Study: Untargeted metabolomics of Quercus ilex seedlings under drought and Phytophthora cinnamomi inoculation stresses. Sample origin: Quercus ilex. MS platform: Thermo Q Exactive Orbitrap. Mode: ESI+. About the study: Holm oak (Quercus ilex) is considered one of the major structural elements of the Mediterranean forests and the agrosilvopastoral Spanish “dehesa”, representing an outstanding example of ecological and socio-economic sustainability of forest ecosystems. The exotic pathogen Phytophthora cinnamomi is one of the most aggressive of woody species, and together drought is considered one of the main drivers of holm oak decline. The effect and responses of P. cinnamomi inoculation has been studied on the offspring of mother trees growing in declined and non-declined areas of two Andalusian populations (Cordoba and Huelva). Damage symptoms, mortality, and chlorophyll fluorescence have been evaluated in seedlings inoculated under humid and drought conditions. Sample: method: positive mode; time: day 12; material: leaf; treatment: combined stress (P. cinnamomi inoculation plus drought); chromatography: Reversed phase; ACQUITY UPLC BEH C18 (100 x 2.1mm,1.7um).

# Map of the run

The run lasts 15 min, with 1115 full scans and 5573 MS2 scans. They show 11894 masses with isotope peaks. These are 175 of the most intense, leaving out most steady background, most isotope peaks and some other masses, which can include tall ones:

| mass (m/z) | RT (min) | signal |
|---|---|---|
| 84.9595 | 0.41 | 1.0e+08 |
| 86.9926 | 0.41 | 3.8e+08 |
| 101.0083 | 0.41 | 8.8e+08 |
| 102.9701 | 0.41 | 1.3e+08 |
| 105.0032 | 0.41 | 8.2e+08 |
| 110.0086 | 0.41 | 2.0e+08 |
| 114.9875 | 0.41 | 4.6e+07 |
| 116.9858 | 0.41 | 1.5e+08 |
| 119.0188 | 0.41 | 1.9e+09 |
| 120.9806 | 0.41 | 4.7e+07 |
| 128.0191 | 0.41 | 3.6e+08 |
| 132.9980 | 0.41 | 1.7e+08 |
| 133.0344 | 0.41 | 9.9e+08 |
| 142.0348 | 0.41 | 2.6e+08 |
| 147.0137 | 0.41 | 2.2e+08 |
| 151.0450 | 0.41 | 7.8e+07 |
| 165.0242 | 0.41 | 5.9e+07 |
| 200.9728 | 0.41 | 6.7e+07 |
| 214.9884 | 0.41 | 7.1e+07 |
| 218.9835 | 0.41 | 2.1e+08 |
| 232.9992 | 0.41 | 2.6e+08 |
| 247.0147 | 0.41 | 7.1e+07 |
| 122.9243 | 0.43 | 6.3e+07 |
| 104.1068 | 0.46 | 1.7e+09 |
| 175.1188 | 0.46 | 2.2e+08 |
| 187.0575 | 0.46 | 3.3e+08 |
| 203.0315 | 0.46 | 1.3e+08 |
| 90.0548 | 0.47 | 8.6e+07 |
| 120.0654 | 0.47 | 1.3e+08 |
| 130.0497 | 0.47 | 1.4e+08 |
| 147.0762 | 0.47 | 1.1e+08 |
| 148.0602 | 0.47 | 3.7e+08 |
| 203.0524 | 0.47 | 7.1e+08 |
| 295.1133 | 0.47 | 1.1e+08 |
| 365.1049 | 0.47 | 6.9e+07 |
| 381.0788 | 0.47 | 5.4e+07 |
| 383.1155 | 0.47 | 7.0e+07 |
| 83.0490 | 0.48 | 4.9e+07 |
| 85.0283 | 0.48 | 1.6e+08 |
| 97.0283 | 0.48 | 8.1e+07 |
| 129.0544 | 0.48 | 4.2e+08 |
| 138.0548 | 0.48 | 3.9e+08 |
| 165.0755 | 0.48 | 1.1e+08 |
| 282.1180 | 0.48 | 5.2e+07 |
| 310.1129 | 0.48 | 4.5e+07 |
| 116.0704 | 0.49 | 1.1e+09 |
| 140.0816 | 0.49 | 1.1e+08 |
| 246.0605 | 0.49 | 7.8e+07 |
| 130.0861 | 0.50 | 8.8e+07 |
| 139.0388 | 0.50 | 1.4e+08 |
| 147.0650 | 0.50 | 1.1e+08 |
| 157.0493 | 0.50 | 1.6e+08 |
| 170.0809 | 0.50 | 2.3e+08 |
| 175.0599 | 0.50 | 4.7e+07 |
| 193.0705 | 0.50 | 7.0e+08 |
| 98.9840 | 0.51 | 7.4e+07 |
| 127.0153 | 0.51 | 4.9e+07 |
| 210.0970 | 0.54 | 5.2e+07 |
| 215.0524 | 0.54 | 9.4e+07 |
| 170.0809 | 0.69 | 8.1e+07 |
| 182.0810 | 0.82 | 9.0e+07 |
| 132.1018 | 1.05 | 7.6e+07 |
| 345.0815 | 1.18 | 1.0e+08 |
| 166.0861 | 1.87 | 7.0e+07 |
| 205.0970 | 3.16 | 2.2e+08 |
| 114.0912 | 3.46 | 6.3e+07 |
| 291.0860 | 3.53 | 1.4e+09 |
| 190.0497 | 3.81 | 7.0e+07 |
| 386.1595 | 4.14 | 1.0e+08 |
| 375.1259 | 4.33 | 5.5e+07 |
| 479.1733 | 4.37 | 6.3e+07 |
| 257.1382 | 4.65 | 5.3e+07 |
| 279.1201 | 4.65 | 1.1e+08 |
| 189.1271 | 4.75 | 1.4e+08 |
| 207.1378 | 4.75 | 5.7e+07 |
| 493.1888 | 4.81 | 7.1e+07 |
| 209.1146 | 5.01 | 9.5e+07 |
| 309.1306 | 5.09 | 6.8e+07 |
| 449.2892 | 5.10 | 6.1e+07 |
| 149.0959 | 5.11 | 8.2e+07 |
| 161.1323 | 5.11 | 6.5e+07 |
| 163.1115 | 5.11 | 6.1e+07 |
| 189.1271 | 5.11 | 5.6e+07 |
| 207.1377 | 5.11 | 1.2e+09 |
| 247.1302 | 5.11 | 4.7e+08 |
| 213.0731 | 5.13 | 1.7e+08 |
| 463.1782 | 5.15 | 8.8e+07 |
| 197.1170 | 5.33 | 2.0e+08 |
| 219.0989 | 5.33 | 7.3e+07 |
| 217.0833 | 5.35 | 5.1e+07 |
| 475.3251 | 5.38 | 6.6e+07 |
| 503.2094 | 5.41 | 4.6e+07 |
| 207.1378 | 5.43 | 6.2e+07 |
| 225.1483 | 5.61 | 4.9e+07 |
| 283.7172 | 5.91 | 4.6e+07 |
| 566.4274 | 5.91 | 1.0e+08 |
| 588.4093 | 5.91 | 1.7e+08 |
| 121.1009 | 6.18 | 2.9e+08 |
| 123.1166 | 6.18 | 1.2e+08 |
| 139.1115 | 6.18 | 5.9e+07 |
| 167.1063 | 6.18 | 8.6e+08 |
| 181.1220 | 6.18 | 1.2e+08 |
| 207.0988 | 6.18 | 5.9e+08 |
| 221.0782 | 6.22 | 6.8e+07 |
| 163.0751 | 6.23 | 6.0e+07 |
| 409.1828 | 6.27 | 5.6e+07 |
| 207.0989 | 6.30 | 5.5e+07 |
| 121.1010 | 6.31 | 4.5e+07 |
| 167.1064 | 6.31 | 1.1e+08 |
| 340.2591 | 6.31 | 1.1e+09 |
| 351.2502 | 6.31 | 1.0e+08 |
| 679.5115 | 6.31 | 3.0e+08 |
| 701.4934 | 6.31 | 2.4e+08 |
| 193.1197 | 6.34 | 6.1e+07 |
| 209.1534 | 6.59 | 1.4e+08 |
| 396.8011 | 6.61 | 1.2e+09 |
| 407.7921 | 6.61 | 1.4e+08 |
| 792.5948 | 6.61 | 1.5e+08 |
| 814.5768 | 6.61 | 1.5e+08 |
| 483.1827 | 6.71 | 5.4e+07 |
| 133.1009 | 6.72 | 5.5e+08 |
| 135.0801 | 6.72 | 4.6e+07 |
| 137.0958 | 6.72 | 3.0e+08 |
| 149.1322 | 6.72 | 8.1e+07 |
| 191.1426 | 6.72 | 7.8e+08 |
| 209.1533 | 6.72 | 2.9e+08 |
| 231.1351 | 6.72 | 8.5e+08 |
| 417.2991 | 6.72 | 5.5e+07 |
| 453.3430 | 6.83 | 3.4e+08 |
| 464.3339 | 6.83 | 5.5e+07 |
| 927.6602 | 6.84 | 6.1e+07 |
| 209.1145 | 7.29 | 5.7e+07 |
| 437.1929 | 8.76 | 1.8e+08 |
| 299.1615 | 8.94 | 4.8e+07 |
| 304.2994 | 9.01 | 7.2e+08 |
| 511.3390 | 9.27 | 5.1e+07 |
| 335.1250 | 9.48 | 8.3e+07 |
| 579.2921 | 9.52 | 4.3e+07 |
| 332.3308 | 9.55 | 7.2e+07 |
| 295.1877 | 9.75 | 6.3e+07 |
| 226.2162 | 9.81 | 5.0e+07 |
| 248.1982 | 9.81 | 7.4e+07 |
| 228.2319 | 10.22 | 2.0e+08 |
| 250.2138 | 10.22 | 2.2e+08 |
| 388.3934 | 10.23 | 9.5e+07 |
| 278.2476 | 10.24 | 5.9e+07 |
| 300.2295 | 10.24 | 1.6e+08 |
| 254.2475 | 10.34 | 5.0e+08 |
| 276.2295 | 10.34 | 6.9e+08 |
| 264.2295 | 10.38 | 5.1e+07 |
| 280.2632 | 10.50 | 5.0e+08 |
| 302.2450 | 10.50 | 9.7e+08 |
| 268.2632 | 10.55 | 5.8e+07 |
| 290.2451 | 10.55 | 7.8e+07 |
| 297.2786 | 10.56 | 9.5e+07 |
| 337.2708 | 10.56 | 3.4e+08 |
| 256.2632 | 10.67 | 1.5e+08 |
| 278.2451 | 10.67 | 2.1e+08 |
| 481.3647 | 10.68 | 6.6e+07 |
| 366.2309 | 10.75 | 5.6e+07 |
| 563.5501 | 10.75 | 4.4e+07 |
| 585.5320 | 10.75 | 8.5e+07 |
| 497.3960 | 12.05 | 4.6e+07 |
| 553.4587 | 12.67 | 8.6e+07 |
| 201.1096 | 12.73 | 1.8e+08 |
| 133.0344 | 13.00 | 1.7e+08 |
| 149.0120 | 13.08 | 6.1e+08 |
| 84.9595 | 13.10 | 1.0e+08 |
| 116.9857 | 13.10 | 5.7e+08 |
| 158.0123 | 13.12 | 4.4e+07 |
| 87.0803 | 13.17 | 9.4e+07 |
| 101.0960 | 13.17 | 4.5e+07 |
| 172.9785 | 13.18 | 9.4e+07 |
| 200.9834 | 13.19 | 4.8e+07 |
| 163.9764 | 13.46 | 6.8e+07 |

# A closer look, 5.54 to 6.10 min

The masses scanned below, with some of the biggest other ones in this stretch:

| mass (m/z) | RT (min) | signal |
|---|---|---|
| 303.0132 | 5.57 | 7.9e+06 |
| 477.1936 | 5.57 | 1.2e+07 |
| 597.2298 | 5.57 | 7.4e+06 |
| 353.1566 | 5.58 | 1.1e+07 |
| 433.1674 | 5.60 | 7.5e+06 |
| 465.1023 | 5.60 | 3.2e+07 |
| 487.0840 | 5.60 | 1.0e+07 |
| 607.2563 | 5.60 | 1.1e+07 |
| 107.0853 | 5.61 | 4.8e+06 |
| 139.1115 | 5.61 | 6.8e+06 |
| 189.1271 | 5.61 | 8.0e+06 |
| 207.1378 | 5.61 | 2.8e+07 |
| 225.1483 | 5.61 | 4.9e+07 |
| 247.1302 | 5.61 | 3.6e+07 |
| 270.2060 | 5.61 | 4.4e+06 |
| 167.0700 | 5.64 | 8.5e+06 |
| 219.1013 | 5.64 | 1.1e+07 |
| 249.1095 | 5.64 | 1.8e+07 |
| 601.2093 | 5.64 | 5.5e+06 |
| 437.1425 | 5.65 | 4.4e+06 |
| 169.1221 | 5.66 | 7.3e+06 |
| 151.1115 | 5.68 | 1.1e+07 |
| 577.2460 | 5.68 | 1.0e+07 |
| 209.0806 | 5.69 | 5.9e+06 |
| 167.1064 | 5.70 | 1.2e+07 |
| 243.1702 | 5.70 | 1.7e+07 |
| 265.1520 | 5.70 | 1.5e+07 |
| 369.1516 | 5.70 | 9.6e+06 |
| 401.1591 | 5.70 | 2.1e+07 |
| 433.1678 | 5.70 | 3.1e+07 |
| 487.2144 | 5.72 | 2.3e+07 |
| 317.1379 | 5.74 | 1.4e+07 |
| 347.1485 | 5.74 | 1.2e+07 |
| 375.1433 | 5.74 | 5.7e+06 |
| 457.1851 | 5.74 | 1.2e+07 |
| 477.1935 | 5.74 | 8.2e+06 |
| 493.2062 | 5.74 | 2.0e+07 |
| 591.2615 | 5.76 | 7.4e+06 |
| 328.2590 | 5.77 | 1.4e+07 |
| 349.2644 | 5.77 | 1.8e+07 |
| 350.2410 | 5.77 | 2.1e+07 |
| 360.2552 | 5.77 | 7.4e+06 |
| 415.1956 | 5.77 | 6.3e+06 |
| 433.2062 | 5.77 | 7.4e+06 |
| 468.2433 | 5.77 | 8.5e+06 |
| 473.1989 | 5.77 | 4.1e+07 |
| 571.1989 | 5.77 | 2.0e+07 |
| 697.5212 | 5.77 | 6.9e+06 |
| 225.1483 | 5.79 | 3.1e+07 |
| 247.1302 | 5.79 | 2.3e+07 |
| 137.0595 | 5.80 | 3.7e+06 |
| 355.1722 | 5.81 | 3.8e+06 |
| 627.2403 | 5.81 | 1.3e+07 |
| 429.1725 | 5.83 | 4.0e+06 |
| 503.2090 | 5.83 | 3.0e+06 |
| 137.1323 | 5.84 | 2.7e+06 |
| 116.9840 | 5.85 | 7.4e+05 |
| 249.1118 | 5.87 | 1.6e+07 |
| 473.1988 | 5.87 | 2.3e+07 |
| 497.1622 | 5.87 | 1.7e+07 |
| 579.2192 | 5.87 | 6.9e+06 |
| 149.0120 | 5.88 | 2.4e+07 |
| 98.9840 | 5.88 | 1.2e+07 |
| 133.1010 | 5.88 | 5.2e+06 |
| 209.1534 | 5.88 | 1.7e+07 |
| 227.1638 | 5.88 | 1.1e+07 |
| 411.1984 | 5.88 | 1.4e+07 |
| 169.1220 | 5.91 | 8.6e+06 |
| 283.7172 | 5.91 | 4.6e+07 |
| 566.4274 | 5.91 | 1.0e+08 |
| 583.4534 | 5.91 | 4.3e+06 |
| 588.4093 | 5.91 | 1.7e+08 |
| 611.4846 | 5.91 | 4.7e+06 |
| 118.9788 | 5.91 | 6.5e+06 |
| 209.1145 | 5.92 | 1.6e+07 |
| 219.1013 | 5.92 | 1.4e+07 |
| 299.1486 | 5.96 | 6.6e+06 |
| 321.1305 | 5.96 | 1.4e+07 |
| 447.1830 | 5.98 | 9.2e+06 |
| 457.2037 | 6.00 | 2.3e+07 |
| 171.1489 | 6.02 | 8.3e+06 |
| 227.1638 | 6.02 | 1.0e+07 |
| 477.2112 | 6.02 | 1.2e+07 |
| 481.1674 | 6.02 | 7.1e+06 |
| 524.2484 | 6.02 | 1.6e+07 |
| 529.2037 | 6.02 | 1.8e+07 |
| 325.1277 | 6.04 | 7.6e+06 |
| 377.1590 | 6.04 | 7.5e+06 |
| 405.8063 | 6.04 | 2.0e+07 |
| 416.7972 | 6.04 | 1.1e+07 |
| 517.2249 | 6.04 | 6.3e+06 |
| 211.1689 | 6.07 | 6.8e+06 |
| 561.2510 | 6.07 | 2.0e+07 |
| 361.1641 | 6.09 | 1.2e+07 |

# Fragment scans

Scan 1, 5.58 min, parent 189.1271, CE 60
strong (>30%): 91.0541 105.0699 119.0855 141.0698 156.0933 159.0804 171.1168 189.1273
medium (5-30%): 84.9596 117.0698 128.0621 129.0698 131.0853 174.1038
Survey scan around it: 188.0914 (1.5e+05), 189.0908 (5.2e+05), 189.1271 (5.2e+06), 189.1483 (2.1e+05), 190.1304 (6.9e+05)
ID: Ion formula C13H17O+; adduct and structure open. Confidence 1.00.

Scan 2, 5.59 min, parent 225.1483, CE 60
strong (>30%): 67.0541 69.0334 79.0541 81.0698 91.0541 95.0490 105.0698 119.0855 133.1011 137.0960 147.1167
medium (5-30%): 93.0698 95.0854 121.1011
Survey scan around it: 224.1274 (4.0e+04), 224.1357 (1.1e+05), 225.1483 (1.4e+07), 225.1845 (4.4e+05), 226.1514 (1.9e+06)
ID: Likely formula C13H20O3 ([M+H]+, ion C13H21O3+). Confidence 0.98.

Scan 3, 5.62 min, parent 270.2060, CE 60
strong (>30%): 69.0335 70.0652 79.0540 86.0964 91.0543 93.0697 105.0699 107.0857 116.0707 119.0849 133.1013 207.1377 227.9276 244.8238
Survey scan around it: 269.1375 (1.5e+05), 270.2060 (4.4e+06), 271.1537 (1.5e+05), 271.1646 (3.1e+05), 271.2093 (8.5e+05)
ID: Ion formula C15H28NO3+; adduct and structure open. Confidence 0.99. Class: Carboxylic acids and derivatives.

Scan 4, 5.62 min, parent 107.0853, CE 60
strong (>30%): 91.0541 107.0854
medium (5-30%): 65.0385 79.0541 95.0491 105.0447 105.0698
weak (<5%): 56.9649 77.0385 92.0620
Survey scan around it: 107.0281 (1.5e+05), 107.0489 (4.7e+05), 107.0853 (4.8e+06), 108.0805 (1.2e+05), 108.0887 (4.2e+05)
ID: Ion formula C8H11+; adduct and structure open. Confidence 1.00.

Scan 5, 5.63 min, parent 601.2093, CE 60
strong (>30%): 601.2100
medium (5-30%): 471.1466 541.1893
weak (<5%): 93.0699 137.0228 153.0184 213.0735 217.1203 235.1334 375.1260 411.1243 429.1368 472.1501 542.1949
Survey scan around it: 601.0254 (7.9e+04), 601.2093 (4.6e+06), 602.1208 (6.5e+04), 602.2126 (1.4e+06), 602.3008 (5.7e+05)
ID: Likely formula C25H38O15 ([M+Na]+, ion C25H38NaO15+). Confidence 0.95.

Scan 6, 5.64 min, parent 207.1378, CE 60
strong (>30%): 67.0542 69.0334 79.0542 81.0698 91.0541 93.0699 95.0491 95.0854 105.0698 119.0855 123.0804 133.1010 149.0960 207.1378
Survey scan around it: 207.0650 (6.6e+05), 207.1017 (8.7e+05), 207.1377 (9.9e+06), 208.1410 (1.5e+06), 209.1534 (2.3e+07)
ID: Ion formula C13H19O2+; adduct and structure open. Confidence 1.00.

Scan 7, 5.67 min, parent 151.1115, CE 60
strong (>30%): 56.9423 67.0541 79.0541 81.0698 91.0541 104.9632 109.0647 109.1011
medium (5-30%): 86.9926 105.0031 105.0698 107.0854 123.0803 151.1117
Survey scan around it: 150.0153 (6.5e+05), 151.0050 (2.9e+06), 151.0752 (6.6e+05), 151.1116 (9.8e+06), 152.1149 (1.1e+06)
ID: Ion formula C10H15O+; adduct and structure open. Confidence 1.00.

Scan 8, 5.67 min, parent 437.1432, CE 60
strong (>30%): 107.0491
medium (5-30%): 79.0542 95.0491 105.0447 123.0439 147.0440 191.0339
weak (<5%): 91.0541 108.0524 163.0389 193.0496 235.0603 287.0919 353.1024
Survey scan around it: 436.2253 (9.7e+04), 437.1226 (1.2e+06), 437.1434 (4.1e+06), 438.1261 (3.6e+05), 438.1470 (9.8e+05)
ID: C21H24O10, [M+H]+: Nothofagin or an isomer (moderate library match). O=C(CCc1ccc(O)cc1)c1c(O)cc(O)c(C2OC(CO)C(O)C(O)C2O)c1O Ambiguous: Coatlin A (O=C(c1ccc(O)c(C2OC(CO)C(O)C(O)C2O)c1O)C(O)Cc1ccc(O)cc1) fits too. Class: Linear 1,3-diarylpropanoids.

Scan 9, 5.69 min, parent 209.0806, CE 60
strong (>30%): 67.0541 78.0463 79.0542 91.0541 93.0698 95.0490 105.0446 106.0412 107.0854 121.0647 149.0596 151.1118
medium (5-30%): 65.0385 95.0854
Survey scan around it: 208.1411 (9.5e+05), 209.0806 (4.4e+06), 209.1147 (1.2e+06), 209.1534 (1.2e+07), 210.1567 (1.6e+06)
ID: Ion formula C11H13O4+; adduct and structure open. Confidence 1.00.

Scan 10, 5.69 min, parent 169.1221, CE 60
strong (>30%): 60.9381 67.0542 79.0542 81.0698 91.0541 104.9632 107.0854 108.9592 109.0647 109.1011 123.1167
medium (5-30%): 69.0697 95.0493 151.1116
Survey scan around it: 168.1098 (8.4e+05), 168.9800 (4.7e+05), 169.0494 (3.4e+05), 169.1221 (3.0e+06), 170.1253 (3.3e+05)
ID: Ion formula C10H17O2+; adduct and structure open. Confidence 1.00.

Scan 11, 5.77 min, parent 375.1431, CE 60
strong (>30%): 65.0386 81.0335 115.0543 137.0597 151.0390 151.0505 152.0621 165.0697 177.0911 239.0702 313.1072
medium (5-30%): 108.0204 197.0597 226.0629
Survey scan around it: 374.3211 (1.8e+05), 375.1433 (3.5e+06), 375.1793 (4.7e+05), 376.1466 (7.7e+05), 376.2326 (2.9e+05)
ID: Likely formula C20H22O7 ([M+H]+, ion C20H23O7+). Confidence 0.76.

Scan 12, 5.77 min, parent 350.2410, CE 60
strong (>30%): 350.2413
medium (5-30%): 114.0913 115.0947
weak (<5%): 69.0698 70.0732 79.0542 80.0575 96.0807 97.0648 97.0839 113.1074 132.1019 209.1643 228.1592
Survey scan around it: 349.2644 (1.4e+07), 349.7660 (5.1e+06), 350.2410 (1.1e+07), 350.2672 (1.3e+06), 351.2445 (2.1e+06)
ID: Likely formula C17H33N3O3 ([M+Na]+, ion C17H33N3NaO3+). Confidence 0.87. Class: Fatty Acyls. Another ion of the same compound would help confirm this.

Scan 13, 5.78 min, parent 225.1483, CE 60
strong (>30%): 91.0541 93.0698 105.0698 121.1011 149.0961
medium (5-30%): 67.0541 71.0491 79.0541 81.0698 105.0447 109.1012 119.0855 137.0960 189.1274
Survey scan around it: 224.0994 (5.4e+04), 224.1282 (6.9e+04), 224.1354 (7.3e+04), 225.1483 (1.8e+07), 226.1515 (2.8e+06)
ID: Likely formula C13H20O3 ([M+H]+, ion C13H21O3+). Confidence 0.89.

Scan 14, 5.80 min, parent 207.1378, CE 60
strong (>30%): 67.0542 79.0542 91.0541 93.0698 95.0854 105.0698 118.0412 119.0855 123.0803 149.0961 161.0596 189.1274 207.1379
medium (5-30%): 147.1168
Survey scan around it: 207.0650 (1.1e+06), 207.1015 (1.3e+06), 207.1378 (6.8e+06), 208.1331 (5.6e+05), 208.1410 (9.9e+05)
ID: Ion formula C13H19O2+; adduct and structure open. Confidence 1.00.

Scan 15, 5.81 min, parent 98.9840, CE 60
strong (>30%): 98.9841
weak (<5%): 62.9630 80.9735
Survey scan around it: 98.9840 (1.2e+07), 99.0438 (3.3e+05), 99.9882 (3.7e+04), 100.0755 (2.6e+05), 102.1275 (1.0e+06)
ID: Likely inorganic or metal-containing ion. This scan alone may not settle the call. Confidence 0.78.

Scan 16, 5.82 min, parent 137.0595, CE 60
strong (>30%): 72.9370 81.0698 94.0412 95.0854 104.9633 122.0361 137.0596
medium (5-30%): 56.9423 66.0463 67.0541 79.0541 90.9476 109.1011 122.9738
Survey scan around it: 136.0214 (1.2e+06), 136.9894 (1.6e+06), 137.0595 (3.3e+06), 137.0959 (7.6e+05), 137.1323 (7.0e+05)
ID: Ion formula C8H9O2+; adduct and structure open. Confidence 0.91.

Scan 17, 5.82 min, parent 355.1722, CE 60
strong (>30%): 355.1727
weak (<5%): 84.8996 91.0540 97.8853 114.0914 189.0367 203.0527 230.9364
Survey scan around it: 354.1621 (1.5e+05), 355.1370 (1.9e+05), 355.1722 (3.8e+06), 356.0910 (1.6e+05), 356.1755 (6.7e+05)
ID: Tentative composition C16H28NaO7+. This scan alone may not settle the call. Confidence 0.86.
Possible structures for C16H28O7 [M+Na]+ (probability):
- CC1(C)C2CC(O)C1(C)CC2OC1OC(CO)C(O)C(O)C1O: 10%
- CC1(C)C2CC(OC3OC(CO)C(O)C(O)C3O)C1(C)CC2O: 5%
- p-Menth-8-ene-2,10-diol 2-glucoside, C=C(CO)C1CCC(C)C(OC2OC(CO)C(O)C(O)C2O)C1: 3%
- none of these: 82%

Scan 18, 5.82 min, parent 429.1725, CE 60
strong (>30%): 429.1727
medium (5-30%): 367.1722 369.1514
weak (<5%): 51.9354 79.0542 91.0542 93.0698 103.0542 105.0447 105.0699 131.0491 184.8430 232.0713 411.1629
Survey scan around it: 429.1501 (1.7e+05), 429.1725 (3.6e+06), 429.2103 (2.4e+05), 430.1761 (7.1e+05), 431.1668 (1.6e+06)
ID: Losses from the precursor: H2O to 411.1629, C2H4O2 to 369.1514. Tentative composition C18H30NaO10+. Another ion of the same compound would help confirm this. Confidence 0.83.

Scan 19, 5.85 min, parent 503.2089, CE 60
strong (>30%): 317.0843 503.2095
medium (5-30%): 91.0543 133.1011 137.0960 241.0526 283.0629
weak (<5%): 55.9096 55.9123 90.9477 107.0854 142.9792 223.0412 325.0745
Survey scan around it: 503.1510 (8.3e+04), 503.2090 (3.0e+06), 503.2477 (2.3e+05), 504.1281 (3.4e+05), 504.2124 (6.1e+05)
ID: Tentative composition C21H36NaO12+. Another ion of the same compound would help confirm this. Confidence 0.81.

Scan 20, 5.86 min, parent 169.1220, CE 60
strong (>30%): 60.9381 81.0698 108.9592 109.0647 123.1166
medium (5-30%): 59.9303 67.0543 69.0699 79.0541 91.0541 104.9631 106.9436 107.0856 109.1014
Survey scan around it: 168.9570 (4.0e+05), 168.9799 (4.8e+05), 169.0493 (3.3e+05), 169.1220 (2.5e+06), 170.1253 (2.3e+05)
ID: Likely formula C10H16O2 ([M+H]+, ion C10H17O2+). Confidence 0.97.

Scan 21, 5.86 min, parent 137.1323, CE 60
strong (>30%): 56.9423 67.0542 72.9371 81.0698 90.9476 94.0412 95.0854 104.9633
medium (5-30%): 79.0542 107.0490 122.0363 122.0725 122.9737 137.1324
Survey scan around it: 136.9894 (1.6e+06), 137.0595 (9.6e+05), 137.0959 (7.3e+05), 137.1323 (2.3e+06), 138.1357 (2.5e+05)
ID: Losses from the precursor: C3H6 to 95.0854, C4H8 to 81.0698. Ion formula C10H17+; adduct and structure open. Much of the strong signal is not assigned to this ion. The spectrum may be mixed.

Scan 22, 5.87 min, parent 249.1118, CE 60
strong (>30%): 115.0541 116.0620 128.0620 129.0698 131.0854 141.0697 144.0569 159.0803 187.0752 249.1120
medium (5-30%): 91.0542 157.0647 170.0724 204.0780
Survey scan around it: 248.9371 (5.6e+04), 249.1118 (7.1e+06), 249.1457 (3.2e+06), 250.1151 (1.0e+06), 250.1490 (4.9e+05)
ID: Ion formula C14H17O4+; adduct and structure open. Confidence 1.00.

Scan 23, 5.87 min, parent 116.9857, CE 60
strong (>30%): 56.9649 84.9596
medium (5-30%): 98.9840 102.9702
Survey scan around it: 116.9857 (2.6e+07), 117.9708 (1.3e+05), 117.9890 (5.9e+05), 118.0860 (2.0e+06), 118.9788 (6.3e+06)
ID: Likely inorganic or metal-containing ion. Confidence 0.80.

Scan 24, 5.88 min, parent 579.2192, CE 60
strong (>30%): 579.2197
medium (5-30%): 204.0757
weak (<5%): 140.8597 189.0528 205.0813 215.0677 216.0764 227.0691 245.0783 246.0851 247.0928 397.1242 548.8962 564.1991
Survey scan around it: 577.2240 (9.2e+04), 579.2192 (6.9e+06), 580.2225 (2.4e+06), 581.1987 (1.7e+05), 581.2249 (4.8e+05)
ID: Tentative composition C30H36NaO10+. Confidence 0.65.
Possible structures for C30H36O10 [M+Na]+ (probability):
- COC1=CC2(C=CC1=O)C(CO)C(c1ccc(O)c(OC)c1)OC2C(CO)Oc1ccc(CCCO)cc1OC: 19%
- none of these: 81%

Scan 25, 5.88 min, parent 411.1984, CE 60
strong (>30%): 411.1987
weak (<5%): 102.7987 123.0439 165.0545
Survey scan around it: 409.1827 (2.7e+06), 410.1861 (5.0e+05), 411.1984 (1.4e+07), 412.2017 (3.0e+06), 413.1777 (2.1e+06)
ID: Ion formula C19H32NaO8+; adduct and structure open. This scan alone may not settle the call.

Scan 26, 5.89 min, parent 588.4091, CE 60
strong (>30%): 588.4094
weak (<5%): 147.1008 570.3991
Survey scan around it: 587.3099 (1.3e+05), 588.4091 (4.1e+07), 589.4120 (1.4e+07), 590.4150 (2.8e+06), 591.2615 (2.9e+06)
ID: Losses from the precursor: H2O to 570.3991. Tentatively O=C1CCCCCNC(=O)CCCCCNC(=O)CCCCCNC(=O)CCCCCNC(=O)CCCCCN1 (C30H55N5O5, [M+Na]+). Another ion of the same compound would help confirm this. Confidence 0.53.

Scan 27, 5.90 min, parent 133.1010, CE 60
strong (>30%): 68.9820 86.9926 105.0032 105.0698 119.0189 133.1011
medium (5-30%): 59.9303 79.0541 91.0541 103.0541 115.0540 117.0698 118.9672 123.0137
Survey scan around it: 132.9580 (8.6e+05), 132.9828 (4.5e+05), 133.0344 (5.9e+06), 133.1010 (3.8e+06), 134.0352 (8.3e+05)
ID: Losses from the precursor: C2H4 to 105.0698. Ion formula C10H13+; adduct and structure open. This scan alone may not settle the call. Much of the strong signal is not assigned to this ion. The spectrum may be mixed.

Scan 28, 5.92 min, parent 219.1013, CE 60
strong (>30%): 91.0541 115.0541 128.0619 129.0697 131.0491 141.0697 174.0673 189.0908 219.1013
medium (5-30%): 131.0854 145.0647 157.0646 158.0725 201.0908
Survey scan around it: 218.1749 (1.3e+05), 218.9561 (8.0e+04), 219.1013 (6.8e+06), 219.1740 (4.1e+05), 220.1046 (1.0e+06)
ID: Ion formula C13H15O3+; adduct and structure open. Confidence 1.00.

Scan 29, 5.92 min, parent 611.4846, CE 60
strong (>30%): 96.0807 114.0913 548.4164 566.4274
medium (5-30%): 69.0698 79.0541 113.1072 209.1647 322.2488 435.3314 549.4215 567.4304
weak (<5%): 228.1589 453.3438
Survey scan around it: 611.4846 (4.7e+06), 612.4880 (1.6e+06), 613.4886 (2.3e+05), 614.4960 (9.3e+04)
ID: Losses from the precursor: C2H7N to 566.4274. Fragments with one fitting formula: 114.0913 C6H12NO+, 113.1072 C6H13N2+, 96.0807 C6H10N+, 79.0541 C6H7+, 69.0698 C5H9+. Ranked ion formulas (unconfirmed): C32H63N6O5+ 0.33.

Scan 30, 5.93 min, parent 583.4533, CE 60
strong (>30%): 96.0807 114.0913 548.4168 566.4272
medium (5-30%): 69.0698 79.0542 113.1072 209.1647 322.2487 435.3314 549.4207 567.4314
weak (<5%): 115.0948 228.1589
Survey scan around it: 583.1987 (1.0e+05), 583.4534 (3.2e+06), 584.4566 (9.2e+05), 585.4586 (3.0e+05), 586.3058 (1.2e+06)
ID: Comes out with scan 26, and together they fit one molecule, C30H55N5O5, as [M+Na]+ there and [M+NH4]+ here. Losses from the precursor: NH3 to 566.4272, H2O + NH3 to 548.4168. Tentatively O=C1CCCCCNC(=O)CCCCCNC(=O)CCCCCNC(=O)CCCCCNC(=O)CCCCCN1 (C30H55N5O5, [M+NH4]+). Confidence 0.66.
Possible structures for C30H55N5O5 [M+NH4]+ (probability):
- O=C1CCCCCNC(=O)CCCCCNC(=O)CCCCCNC(=O)CCCCCNC(=O)CCCCCN1: 66%
- none of these: 34%

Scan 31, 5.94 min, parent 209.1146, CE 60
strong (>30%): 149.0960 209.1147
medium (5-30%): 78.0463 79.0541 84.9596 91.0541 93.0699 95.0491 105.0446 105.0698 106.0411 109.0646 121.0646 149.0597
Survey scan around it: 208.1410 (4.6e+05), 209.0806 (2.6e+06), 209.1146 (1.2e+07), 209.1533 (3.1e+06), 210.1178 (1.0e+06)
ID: Likely formula C10H18O3 ([M+Na]+, ion C10H18NaO3+). Confidence 0.71.

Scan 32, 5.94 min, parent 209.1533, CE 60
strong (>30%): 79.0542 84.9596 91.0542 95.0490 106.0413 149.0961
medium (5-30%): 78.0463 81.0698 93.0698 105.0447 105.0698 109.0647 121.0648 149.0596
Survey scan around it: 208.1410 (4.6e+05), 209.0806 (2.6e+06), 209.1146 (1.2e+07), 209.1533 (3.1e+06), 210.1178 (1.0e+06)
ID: Ion formula C13H21O2+; adduct and structure open. Confidence 1.00.

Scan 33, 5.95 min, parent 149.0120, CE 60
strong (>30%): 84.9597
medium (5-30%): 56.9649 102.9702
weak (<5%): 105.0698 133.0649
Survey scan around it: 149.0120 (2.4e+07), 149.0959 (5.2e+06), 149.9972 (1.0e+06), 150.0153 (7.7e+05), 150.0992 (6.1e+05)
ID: Probably not a sample metabolite as such: calcium adduct ion, CaC3H9O4+. Confidence 0.96.

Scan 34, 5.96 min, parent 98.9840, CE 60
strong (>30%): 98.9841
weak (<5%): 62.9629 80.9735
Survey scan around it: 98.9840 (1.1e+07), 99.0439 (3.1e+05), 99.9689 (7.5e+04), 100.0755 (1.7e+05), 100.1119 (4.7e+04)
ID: Likely inorganic or metal-containing ion. This scan alone may not settle the call. Confidence 0.78.

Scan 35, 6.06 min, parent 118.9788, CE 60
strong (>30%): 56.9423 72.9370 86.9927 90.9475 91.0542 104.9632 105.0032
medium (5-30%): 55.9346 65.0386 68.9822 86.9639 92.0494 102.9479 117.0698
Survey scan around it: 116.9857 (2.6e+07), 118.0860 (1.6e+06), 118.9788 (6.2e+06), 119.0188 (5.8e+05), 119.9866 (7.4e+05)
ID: Likely inorganic or metal-containing ion. Confidence 0.80.

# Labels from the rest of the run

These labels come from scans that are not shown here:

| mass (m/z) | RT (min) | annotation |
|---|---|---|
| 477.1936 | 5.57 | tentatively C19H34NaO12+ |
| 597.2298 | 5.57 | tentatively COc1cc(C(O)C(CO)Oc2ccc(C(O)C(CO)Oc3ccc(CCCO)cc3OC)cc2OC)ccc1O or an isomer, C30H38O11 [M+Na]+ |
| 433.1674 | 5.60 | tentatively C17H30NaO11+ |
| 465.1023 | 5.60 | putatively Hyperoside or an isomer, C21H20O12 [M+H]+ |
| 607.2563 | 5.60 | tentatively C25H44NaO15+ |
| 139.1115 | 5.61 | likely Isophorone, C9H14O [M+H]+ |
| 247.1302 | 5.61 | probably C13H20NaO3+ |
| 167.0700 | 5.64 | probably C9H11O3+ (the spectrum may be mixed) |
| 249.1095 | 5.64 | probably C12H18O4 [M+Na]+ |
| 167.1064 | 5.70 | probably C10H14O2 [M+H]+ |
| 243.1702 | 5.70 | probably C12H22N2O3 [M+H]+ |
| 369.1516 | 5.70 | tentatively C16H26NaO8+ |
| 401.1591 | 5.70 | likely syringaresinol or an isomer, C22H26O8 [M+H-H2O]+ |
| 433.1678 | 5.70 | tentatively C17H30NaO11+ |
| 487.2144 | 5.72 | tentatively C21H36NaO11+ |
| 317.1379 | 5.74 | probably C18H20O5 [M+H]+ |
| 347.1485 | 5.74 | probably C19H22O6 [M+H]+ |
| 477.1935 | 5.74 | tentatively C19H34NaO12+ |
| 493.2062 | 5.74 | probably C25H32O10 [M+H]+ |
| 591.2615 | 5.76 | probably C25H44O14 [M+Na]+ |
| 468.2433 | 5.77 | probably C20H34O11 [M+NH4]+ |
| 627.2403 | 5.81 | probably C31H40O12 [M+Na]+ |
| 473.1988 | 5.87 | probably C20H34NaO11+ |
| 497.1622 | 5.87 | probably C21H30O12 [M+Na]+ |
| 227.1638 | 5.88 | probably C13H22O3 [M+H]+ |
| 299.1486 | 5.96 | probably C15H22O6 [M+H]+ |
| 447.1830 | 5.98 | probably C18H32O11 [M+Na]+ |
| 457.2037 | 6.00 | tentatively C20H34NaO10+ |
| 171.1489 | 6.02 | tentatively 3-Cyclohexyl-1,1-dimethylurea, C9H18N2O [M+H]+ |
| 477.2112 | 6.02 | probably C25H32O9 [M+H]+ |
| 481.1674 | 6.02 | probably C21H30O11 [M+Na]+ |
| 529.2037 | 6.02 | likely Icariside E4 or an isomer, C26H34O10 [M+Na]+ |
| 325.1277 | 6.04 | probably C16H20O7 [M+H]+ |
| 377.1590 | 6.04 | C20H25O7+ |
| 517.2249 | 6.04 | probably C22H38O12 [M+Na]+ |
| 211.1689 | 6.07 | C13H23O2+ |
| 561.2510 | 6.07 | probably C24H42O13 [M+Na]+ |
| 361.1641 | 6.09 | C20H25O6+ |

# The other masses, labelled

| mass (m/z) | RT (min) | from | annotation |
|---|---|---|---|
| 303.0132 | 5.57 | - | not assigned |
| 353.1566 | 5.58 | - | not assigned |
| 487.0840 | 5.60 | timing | probably [M+Na]+ of the molecule that gives 465.1023 (putatively Hyperoside or an isomer) |
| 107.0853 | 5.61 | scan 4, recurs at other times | C8H11+ (perhaps background, or a peak's tail) |
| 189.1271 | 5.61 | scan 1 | C13H17O+ |
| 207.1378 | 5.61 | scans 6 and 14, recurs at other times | C13H19O2+ (perhaps background, or a peak's tail) |
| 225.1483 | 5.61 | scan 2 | probably C13H20O3 [M+H]+ |
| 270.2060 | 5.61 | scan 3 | C15H28NO3+ |
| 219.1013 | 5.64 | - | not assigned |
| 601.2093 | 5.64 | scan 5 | probably C25H38O15 [M+Na]+ |
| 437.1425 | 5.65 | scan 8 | tentatively Nothofagin or an isomer, C21H24O10 [M+H]+ |
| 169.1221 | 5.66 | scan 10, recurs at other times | C10H17O2+ (perhaps background, or a peak's tail) |
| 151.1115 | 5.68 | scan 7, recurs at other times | C10H15O+ (perhaps background, or a peak's tail) |
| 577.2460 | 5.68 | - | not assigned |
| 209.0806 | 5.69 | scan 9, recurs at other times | C11H13O4+ (perhaps background, or a peak's tail) |
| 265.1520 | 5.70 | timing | probably [M+Na]+ of the molecule that gives 243.1702 (C12H22N2O3) |
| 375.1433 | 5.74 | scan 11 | probably C20H22O7 [M+H]+ |
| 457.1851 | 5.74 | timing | probably [M+H-2H2O]+ of the molecule that gives 493.2062 (C25H32O10) |
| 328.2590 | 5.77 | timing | probably [M+H]+ of the molecule that gives 350.2410 (C17H33N3O3) |
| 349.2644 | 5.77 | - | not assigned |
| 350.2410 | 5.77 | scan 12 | probably C17H33N3O3 [M+Na]+ |
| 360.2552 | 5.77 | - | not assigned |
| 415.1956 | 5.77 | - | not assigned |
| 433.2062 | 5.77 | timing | probably [M+H-H2O]+ of the molecule that gives 468.2433 (C20H34O11) |
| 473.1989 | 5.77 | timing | probably [M+Na]+ of the molecule that gives 468.2433 (C20H34O11) |
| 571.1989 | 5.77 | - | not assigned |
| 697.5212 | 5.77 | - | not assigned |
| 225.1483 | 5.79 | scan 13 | probably C13H20O3 [M+H]+ |
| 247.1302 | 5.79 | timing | probably [M+Na]+ of the molecule that gives 225.1483 (C13H20O3) |
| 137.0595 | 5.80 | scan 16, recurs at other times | C8H9O2+ (perhaps background, or a peak's tail) |
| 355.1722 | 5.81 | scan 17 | tentatively C16H28NaO7+ |
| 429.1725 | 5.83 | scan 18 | tentatively C18H30NaO10+ |
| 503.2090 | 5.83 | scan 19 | tentatively C21H36NaO12+ |
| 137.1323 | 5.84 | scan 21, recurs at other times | probably C10H17+ (the spectrum may be mixed) (perhaps background, or a peak's tail) |
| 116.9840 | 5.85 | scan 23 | probably an inorganic or metal-containing ion |
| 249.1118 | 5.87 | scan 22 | C14H17O4+ |
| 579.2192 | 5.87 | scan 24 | tentatively C30H36NaO10+ |
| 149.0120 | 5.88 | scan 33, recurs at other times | probably a calcium adduct ion (perhaps background, or a peak's tail) |
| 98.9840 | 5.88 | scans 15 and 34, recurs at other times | probably an inorganic or metal-containing ion (perhaps background, or a peak's tail) |
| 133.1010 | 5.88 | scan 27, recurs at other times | probably C10H13+ (the spectrum may be mixed) (perhaps background, or a peak's tail) |
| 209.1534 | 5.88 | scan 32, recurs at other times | C13H21O2+ (perhaps background, or a peak's tail) |
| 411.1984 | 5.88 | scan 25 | probably C19H32NaO8+ |
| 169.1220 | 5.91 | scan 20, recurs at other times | probably C10H16O2 [M+H]+ (perhaps background, or a peak's tail) |
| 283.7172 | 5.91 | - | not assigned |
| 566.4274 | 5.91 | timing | probably [M+H]+ of the molecule that gives 588.4093 (C30H55N5O5), usually a lab contaminant |
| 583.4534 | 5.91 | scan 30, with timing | probably [M+NH4]+ of the molecule that gives 588.4093 (C30H55N5O5), usually a lab contaminant |
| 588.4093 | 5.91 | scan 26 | tentatively O=C1CCCCCNC(=O)CCCCCNC(=O)CCCCCNC(=O)CCCCCNC(=O)CCCCCN1, C30H55N5O5 [M+Na]+, usually a lab contaminant |
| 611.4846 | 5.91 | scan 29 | not assigned |
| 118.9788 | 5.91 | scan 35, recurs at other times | probably an inorganic or metal-containing ion (perhaps background, or a peak's tail) |
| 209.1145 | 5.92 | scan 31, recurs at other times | probably C10H18O3 [M+Na]+ (perhaps background, or a peak's tail) |
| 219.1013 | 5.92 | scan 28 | C13H15O3+ |
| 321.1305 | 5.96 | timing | probably [M+Na]+ of the molecule that gives 299.1486 (C15H22O6) |
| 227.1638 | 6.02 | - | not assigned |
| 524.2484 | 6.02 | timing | probably [M+NH4]+ of the molecule that gives 529.2037 (likely Icariside E4 or an isomer) |
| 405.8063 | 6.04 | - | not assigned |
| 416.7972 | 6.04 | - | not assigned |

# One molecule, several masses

- At 5.60 min, 2 masses probably come from one molecule, putatively Hyperoside or an isomer (C21H20O12): 465.1023 [M+H]+ and 487.0840 [M+Na]+.
- At 5.70 min, 2 masses probably come from one molecule, C12H22N2O3: 243.1702 [M+H]+ and 265.1520 [M+Na]+.
- At 5.74 min, 2 masses probably come from one molecule, C25H32O10: 493.2062 [M+H]+ and 457.1851 [M+H-2H2O]+.
- At 5.77 min, 2 masses probably come from one molecule, C17H33N3O3: 350.2410 [M+Na]+ and 328.2590 [M+H]+.
- At 5.77 min, 3 masses probably come from one molecule, C20H34O11: 468.2433 [M+NH4]+, 473.1989 [M+Na]+ and 433.2062 [M+H-H2O]+.
- At 5.79 min, 2 masses probably come from one molecule, C13H20O3: 225.1483 [M+H]+ and 247.1302 [M+Na]+.
- At 5.91 min, 3 masses probably come from one molecule, tentatively O=C1CCCCCNC(=O)CCCCCNC(=O)CCCCCNC(=O)CCCCCNC(=O)CCCCCN1 (C30H55N5O5), usually a lab contaminant: 588.4093 [M+Na]+, 566.4274 [M+H]+ and 583.4534 [M+NH4]+.
- At 5.96 min, 2 masses probably come from one molecule, C15H22O6: 299.1486 [M+H]+ and 321.1305 [M+Na]+.
- At 6.02 min, 2 masses probably come from one molecule, likely Icariside E4 or an isomer (C26H34O10): 529.2037 [M+Na]+ and 524.2484 [M+NH4]+.